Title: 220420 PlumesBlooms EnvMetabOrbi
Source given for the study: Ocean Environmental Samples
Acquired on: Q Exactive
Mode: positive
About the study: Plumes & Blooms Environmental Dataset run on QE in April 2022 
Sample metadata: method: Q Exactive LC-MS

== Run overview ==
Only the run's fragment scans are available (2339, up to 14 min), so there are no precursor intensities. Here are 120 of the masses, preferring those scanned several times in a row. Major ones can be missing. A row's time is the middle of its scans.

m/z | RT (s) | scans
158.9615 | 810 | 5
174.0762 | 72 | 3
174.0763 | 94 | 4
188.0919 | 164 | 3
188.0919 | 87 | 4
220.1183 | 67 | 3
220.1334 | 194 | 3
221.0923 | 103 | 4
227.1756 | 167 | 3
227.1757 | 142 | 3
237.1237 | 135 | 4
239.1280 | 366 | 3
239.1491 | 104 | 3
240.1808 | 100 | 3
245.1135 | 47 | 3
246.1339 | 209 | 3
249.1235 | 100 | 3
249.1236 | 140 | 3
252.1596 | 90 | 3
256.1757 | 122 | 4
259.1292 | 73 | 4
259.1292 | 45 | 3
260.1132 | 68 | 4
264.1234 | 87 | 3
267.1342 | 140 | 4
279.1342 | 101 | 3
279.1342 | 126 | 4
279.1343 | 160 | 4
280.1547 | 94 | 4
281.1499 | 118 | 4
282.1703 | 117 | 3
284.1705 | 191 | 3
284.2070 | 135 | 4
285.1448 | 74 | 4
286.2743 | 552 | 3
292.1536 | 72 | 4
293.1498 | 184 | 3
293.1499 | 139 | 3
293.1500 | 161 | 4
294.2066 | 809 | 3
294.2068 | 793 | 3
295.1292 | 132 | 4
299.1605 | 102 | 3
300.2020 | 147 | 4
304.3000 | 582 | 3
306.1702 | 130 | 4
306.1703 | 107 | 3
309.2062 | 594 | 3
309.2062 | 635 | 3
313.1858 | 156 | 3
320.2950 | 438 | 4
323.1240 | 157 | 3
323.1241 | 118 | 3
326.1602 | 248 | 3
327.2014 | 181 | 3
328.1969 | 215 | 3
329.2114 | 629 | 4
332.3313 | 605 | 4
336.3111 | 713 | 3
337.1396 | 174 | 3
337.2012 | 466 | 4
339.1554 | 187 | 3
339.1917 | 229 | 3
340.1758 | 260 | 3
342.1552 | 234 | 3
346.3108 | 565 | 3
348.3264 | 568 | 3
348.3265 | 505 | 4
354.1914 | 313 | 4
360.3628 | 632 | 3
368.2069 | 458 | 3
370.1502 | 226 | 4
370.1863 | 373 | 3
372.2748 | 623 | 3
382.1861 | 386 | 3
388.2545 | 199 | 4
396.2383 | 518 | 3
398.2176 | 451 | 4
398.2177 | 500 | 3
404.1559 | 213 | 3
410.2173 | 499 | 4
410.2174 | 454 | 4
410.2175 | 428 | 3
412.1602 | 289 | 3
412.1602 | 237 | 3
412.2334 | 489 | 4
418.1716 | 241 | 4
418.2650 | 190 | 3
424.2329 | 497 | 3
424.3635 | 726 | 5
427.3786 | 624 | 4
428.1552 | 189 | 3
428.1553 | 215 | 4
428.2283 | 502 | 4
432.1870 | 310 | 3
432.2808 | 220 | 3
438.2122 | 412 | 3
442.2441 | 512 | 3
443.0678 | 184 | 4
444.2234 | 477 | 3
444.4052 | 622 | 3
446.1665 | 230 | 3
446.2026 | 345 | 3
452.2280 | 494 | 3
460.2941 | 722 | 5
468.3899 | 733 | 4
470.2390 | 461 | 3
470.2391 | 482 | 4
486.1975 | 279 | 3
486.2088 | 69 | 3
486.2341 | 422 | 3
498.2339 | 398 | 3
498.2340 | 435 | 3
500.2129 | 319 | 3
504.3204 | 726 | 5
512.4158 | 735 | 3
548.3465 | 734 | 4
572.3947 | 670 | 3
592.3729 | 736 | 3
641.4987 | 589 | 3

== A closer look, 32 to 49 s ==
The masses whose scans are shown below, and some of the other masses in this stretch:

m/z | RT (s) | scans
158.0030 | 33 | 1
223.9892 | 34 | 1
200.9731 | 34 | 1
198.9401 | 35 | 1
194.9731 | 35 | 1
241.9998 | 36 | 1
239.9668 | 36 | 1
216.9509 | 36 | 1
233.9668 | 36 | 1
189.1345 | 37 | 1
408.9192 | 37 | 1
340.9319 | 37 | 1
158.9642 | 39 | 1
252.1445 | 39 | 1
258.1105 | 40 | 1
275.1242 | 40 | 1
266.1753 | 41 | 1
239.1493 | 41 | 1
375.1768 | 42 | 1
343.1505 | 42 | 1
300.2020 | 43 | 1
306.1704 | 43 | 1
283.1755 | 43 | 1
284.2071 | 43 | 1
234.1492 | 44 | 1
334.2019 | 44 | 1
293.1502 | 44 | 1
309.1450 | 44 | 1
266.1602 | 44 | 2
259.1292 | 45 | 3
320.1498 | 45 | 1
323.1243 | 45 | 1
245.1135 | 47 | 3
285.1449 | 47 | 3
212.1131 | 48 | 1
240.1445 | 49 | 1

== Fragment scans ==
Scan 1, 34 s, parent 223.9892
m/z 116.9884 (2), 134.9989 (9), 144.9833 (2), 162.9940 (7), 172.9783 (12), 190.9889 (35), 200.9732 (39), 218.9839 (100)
Likely metal adduct ion.

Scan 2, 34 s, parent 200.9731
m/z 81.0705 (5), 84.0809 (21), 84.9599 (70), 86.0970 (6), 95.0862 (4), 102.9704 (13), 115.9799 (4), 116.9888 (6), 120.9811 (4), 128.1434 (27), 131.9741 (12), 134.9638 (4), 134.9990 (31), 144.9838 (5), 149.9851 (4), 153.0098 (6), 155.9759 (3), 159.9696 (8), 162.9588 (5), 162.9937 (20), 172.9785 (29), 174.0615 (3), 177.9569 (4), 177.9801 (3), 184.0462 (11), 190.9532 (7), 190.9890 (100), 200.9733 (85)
Probably not a sample metabolite as such: calcium adduct ion, CaC8H3NO3+.

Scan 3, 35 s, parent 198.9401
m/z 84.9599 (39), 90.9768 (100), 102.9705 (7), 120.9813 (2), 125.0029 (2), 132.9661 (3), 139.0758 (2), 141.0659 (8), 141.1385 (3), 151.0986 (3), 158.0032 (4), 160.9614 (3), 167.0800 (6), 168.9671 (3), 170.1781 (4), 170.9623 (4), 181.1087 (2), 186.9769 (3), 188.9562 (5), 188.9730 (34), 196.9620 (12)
Likely inorganic or metal-containing ion.

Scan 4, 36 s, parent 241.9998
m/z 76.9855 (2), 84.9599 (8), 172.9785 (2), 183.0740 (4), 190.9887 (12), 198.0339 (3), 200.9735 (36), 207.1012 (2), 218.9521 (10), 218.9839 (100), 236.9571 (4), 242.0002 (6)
Likely inorganic or metal-containing ion.

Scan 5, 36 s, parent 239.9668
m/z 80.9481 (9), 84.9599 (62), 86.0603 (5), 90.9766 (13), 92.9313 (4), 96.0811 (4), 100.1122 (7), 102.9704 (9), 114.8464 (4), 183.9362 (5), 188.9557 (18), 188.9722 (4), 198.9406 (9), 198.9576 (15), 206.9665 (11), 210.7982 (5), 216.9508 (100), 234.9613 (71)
Likely inorganic or metal-containing ion.

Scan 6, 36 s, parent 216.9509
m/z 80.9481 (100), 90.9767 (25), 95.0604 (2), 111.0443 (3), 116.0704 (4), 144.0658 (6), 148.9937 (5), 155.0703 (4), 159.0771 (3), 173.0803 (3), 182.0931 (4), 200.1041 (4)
Likely inorganic or metal-containing ion.

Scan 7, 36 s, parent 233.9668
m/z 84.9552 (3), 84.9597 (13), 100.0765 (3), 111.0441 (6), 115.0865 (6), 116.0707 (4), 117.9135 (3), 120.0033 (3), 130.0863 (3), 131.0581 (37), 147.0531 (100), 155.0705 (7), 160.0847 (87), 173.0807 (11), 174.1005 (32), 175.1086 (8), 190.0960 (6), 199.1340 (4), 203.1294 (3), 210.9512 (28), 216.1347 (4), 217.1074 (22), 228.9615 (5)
Unknown.

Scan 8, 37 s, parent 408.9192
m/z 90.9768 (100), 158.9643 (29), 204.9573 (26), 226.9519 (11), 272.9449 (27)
Likely inorganic or metal-containing ion.

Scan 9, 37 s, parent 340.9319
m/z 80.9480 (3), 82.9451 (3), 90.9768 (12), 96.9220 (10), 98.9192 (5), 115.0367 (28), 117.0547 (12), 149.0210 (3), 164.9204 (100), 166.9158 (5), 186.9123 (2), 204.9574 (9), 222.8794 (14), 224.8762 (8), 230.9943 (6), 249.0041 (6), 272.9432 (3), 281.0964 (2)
Likely inorganic or metal-containing ion. A better scan would help confirm this.

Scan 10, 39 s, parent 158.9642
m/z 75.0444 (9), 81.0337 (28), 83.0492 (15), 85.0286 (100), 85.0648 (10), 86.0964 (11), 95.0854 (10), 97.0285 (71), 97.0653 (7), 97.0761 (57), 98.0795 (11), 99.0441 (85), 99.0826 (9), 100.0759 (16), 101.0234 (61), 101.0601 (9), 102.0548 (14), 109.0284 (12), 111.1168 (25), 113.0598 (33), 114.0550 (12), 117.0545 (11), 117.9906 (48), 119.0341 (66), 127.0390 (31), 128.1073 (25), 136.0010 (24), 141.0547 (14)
Unassigned.

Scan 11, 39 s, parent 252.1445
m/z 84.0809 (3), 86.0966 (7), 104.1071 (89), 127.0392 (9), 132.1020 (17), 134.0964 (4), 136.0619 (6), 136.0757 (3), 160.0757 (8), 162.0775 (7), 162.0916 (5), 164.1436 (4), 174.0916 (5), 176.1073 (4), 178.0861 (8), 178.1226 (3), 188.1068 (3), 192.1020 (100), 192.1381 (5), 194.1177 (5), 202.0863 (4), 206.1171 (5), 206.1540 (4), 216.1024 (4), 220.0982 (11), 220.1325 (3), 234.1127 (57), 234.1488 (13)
Best ion formula, uncertain: C10H22NO6+. A better scan would help confirm this.

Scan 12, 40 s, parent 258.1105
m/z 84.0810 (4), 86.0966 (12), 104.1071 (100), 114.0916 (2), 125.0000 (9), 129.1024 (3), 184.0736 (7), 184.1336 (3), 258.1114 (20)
Low-mass fragments fit 104.1071 C5H14NO+, 86.0966 C5H12N+. Candidate ion formulas, none certain: C8H21NO6P+ 0.34; C10H21KNO4+ 0.11. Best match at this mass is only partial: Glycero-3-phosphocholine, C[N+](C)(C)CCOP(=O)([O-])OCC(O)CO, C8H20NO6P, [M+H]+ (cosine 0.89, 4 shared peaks).

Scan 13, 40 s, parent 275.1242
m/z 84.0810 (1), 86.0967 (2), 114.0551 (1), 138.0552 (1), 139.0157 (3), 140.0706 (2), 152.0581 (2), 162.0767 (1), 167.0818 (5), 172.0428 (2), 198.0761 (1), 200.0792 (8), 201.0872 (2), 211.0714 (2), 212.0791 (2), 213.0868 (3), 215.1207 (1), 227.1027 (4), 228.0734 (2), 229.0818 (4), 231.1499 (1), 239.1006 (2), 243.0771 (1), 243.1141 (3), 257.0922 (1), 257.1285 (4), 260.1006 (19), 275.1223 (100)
Mass differences fit C2H6O to 229.0818. Low-mass fragments fit 167.0818 C8H11N2O2+, 162.0767 C6H12NO4+, 140.0706 C7H10NO2+, 138.0552 C7H8NO2+, 114.0551 C5H8NO2+, 86.0967 C5H12N+, 84.0810 C5H10N+.

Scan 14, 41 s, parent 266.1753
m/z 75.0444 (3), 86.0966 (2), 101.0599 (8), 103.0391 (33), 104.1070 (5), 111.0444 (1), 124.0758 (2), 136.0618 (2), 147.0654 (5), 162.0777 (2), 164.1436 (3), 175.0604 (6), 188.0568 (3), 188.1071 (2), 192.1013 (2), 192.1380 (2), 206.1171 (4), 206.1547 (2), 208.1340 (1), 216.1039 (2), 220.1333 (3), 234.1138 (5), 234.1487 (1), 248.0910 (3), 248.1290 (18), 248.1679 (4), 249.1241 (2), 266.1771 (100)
Low-mass fragments fit 164.1436 C11H18N+, 104.1070 C5H14NO+, 103.0391 C4H7O3+, 101.0599 C5H9O2+, 86.0966 C5H12N+, 75.0444 C3H7O2+.

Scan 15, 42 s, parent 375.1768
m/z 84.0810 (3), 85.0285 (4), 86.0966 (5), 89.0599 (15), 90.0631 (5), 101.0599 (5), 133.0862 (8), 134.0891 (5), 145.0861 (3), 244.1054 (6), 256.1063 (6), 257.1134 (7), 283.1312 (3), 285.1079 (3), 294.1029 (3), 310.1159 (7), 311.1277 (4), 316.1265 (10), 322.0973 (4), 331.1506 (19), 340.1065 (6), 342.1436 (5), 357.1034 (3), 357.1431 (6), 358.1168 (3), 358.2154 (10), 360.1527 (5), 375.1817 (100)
Low-mass fragments fit 145.0861 C7H13O3+, 133.0862 C6H13O3+, 101.0599 C5H9O2+, 89.0599 C4H9O2+, 86.0966 C5H12N+, 85.0285 C4H5O2+, 84.0810 C5H10N+. Candidate ion formulas, none certain: C16H27N2O8+ 0.14.

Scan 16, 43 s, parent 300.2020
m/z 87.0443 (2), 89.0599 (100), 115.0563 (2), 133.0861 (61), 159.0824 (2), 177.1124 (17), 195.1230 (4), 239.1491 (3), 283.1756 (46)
Best structure, with high confidence: Hexaethylene glycol, OCCOCCOCCOCCOCCOCCO (C12H26O7, [M+NH4]+). Likely class: Organooxygen compounds.
Assigned peaks:
89.0599 C4H9O2+ (piece *CCOCCO)
133.0861 C6H13O3+ (piece *CCOCCOCCO)
283.1756 C12H27O7+ loss of NH3
Ranked candidates for C12H26O7 [M+NH4]+:
Hexaethylene glycol, OCCOCCOCCOCCOCCOCCO: 95%
none of these: 5%

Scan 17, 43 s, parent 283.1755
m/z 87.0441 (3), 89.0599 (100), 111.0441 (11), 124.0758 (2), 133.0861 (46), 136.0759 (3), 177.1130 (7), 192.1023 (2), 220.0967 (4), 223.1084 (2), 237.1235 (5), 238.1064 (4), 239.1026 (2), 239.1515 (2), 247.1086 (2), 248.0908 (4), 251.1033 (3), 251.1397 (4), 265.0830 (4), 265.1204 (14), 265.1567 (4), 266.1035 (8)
Appears at about the same time as scan 16, and together they fit one molecule, C12H26O7, as [M+NH4]+ there and [M+H]+ here. Going by this scan only: Low-mass fragments fit 133.0861 C6H13O3+, 89.0599 C4H9O2+. Candidate ion formulas, none certain: C12H27O7+ 0.27. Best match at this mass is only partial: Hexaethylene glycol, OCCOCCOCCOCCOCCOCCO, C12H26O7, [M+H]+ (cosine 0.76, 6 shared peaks).

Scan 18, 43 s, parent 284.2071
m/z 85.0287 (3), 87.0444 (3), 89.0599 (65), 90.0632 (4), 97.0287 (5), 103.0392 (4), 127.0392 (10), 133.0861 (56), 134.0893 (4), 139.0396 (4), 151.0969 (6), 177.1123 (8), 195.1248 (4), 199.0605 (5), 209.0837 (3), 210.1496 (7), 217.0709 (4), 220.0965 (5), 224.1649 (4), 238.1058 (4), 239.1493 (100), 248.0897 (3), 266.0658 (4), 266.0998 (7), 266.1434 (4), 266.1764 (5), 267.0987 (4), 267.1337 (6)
Likely formula C12H26O6 ([M+NH4]+, ion C12H30NO6+). Likely class: Organooxygen compounds.
Assigned peaks:
89.0599 C4H9O2+
97.0287 C5H5O2+
127.0392 C6H7O3+
133.0861 C6H13O3+
151.0969 C6H15O4+
239.1493 C10H23O6+ loss of C2H7N
Ranked candidates for C12H26O6 [M+NH4]+:
3,6,9,12,15-Pentaoxaheptadecan-1-ol, CCOCCOCCOCCOCCOCCO: 41%
none of these: 59%

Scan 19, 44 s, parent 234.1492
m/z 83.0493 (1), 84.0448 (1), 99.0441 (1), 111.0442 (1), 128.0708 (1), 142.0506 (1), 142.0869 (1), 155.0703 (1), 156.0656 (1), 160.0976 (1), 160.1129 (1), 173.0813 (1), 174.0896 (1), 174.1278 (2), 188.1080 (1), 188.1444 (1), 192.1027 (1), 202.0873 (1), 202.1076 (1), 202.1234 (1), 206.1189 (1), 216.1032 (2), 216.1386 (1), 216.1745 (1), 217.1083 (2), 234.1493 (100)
Ion formula C14H20NO2+; adduct and structure open. A better scan would help confirm this.
Assigned peaks:
83.0493 C5H7O+
84.0448 C4H6NO+
99.0441 C5H7O2+
111.0442 C6H7O2+
128.0708 C6H10NO2+
142.0869 C7H12NO2+ loss of C7H8
160.1129 C11H14N+ loss of C3H6O2
174.1278 C12H16N+ loss of C2H4O2
188.1080 C12H14NO+ loss of C2H6O
188.1444 C13H18N+ loss of CH2O2
192.1027 C11H14NO2+ loss of C3H6
202.1234 C13H16NO+ loss of CH4O
216.1386 C14H18NO+ loss of H2O
234.1493 C14H20NO2+ (precursor)

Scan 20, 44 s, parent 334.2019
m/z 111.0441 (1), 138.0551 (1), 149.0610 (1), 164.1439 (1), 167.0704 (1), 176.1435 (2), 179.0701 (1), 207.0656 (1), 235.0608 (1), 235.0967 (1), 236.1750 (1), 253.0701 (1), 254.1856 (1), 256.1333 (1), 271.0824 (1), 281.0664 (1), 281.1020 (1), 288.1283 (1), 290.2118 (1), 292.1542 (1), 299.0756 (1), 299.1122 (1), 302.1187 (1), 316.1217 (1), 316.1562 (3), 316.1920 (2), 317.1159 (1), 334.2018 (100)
Best ion formula, uncertain: C19H28NO4+.

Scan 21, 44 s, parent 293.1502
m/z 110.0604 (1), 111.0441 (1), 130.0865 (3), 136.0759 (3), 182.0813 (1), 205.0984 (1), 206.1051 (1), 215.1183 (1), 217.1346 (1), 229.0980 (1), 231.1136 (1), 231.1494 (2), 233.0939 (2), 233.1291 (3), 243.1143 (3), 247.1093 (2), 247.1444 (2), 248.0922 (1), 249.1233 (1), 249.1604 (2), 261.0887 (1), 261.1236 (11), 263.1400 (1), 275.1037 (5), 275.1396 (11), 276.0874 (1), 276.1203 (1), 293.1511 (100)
Best ion formula, uncertain: C15H21N2O4+.
Assigned peaks:
110.0604 C6H8NO+
111.0441 C6H7O2+
130.0865 C6H12NO2+
136.0759 C8H10NO+
182.0813 C9H12NO3+
206.1051 C11H14N2O2+•
215.1183 C13H15N2O+ loss of C2H6O3
217.1346 C13H17N2O+ loss of C2H4O3
229.0980 C13H13N2O2+
231.1136 C13H15N2O2+ loss of C2H6O2
231.1494 C14H19N2O+ loss of CH2O3
233.1291 C13H17N2O2+ loss of C2H4O2
247.1444 C14H19N2O2+ loss of CH2O2
248.0922 C13H14NO4+ loss of C2H7N
249.1233 C13H17N2O3+ loss of C2H4O
249.1604 C14H21N2O2+ loss of CO2
261.1236 C14H17N2O3+ loss of CH4O
263.1400 C14H19N2O3+ loss of CH2O
275.1396 C15H19N2O3+ loss of H2O
293.1511 C15H21N2O4+ (precursor)

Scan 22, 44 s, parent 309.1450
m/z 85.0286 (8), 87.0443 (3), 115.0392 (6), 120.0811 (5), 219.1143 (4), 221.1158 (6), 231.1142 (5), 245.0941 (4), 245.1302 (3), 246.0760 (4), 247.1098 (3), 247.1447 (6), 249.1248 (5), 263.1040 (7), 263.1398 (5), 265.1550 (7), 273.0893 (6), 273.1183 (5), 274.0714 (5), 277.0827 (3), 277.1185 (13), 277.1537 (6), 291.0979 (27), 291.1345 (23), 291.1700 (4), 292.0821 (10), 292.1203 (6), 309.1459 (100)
Ion formula C15H21N2O5+; adduct and structure open.

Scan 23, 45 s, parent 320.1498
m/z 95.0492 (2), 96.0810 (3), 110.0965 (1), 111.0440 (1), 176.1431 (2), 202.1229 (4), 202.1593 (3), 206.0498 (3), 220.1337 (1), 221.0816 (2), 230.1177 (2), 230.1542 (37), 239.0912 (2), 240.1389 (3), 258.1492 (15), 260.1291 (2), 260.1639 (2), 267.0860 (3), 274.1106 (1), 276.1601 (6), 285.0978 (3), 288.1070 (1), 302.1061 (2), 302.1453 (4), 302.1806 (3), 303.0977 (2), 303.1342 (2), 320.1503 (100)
Likely formula C17H21NO5 ([M+H]+, ion C17H22NO5+).
Assigned peaks:
95.0492 C6H7O+
96.0810 C6H10N+
176.1431 C12H18N+
202.1229 C13H16NO+
202.1593 C14H20N+
221.0816 C12H13O4+ loss of C5H9NO
230.1177 C14H16NO2+ loss of C3H6O3
230.1542 C15H20NO+ loss of C2H2O4
239.0912 C12H15O5+ loss of C5H7N
240.1389 C16H18NO+ loss of CH4O4
258.1492 C16H20NO2+ loss of CH2O3
260.1291 C15H18NO3+ loss of C2H4O2
276.1601 C16H22NO3+ loss of CO2
320.1503 C17H22NO5+ (precursor)

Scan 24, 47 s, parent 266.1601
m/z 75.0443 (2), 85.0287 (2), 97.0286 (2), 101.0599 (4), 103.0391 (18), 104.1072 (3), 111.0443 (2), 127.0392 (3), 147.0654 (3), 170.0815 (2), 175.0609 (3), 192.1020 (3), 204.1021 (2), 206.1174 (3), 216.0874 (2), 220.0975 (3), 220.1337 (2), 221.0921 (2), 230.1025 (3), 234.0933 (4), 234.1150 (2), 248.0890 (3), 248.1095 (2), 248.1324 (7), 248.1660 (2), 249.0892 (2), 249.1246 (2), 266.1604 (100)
Best ion formula, uncertain: C11H24NO6+. This spectrum alone may not be enough to confirm it.
Assigned peaks:
75.0443 C3H7O2+
85.0287 C4H5O2+
97.0286 C5H5O2+
101.0599 C5H9O2+
103.0391 C4H7O3+
104.1072 C5H14NO+
111.0443 C6H7O2+
127.0392 C6H7O3+
147.0654 C6H11O4+
170.0815 C8H12NO3+
266.1604 C11H24NO6+ (precursor)

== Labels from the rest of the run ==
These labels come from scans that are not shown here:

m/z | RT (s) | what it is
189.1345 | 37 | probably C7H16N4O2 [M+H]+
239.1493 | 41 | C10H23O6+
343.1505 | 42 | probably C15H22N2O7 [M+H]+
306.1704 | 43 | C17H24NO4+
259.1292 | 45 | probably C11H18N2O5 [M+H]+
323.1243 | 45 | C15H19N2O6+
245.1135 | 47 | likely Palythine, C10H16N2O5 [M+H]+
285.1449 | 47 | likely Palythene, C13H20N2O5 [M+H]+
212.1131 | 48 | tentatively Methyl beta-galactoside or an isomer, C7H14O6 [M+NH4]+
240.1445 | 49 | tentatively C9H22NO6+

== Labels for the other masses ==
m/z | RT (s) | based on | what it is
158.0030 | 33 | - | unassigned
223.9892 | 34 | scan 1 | probably a metal adduct ion
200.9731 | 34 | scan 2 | probably a calcium adduct ion
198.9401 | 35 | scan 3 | probably an inorganic or metal-containing ion
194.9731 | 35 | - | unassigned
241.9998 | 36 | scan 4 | probably an inorganic or metal-containing ion
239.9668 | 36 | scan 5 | probably an inorganic or metal-containing ion
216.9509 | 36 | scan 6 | probably an inorganic or metal-containing ion
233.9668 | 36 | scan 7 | unassigned
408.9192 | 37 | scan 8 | probably an inorganic or metal-containing ion
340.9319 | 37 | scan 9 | probably an inorganic or metal-containing ion
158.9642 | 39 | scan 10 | unassigned
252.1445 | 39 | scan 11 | tentatively C10H22NO6+
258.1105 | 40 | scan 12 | unassigned
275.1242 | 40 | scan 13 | unassigned
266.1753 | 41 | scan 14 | unassigned
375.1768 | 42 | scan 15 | unassigned
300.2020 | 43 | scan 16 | Hexaethylene glycol, C12H26O7 [M+NH4]+, usually a lab contaminant
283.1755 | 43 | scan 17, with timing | probably [M+H]+ of the molecule that gives 300.2020 (Hexaethylene glycol), usually a lab contaminant
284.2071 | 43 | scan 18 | probably C12H26O6 [M+NH4]+
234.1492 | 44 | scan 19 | probably C14H20NO2+
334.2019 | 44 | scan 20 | tentatively C19H28NO4+
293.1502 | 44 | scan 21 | tentatively C15H21N2O4+
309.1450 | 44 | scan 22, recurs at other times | probably C15H21N2O5+ (perhaps background, or a peak's tail)
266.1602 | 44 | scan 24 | tentatively C11H24NO6+
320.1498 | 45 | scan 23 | probably C17H21NO5 [M+H]+

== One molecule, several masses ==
- At 43 s, 2 masses probably come from one molecule, Hexaethylene glycol (C12H26O7), usually a lab contaminant: 300.2020 [M+NH4]+ and 283.1755 [M+H]+.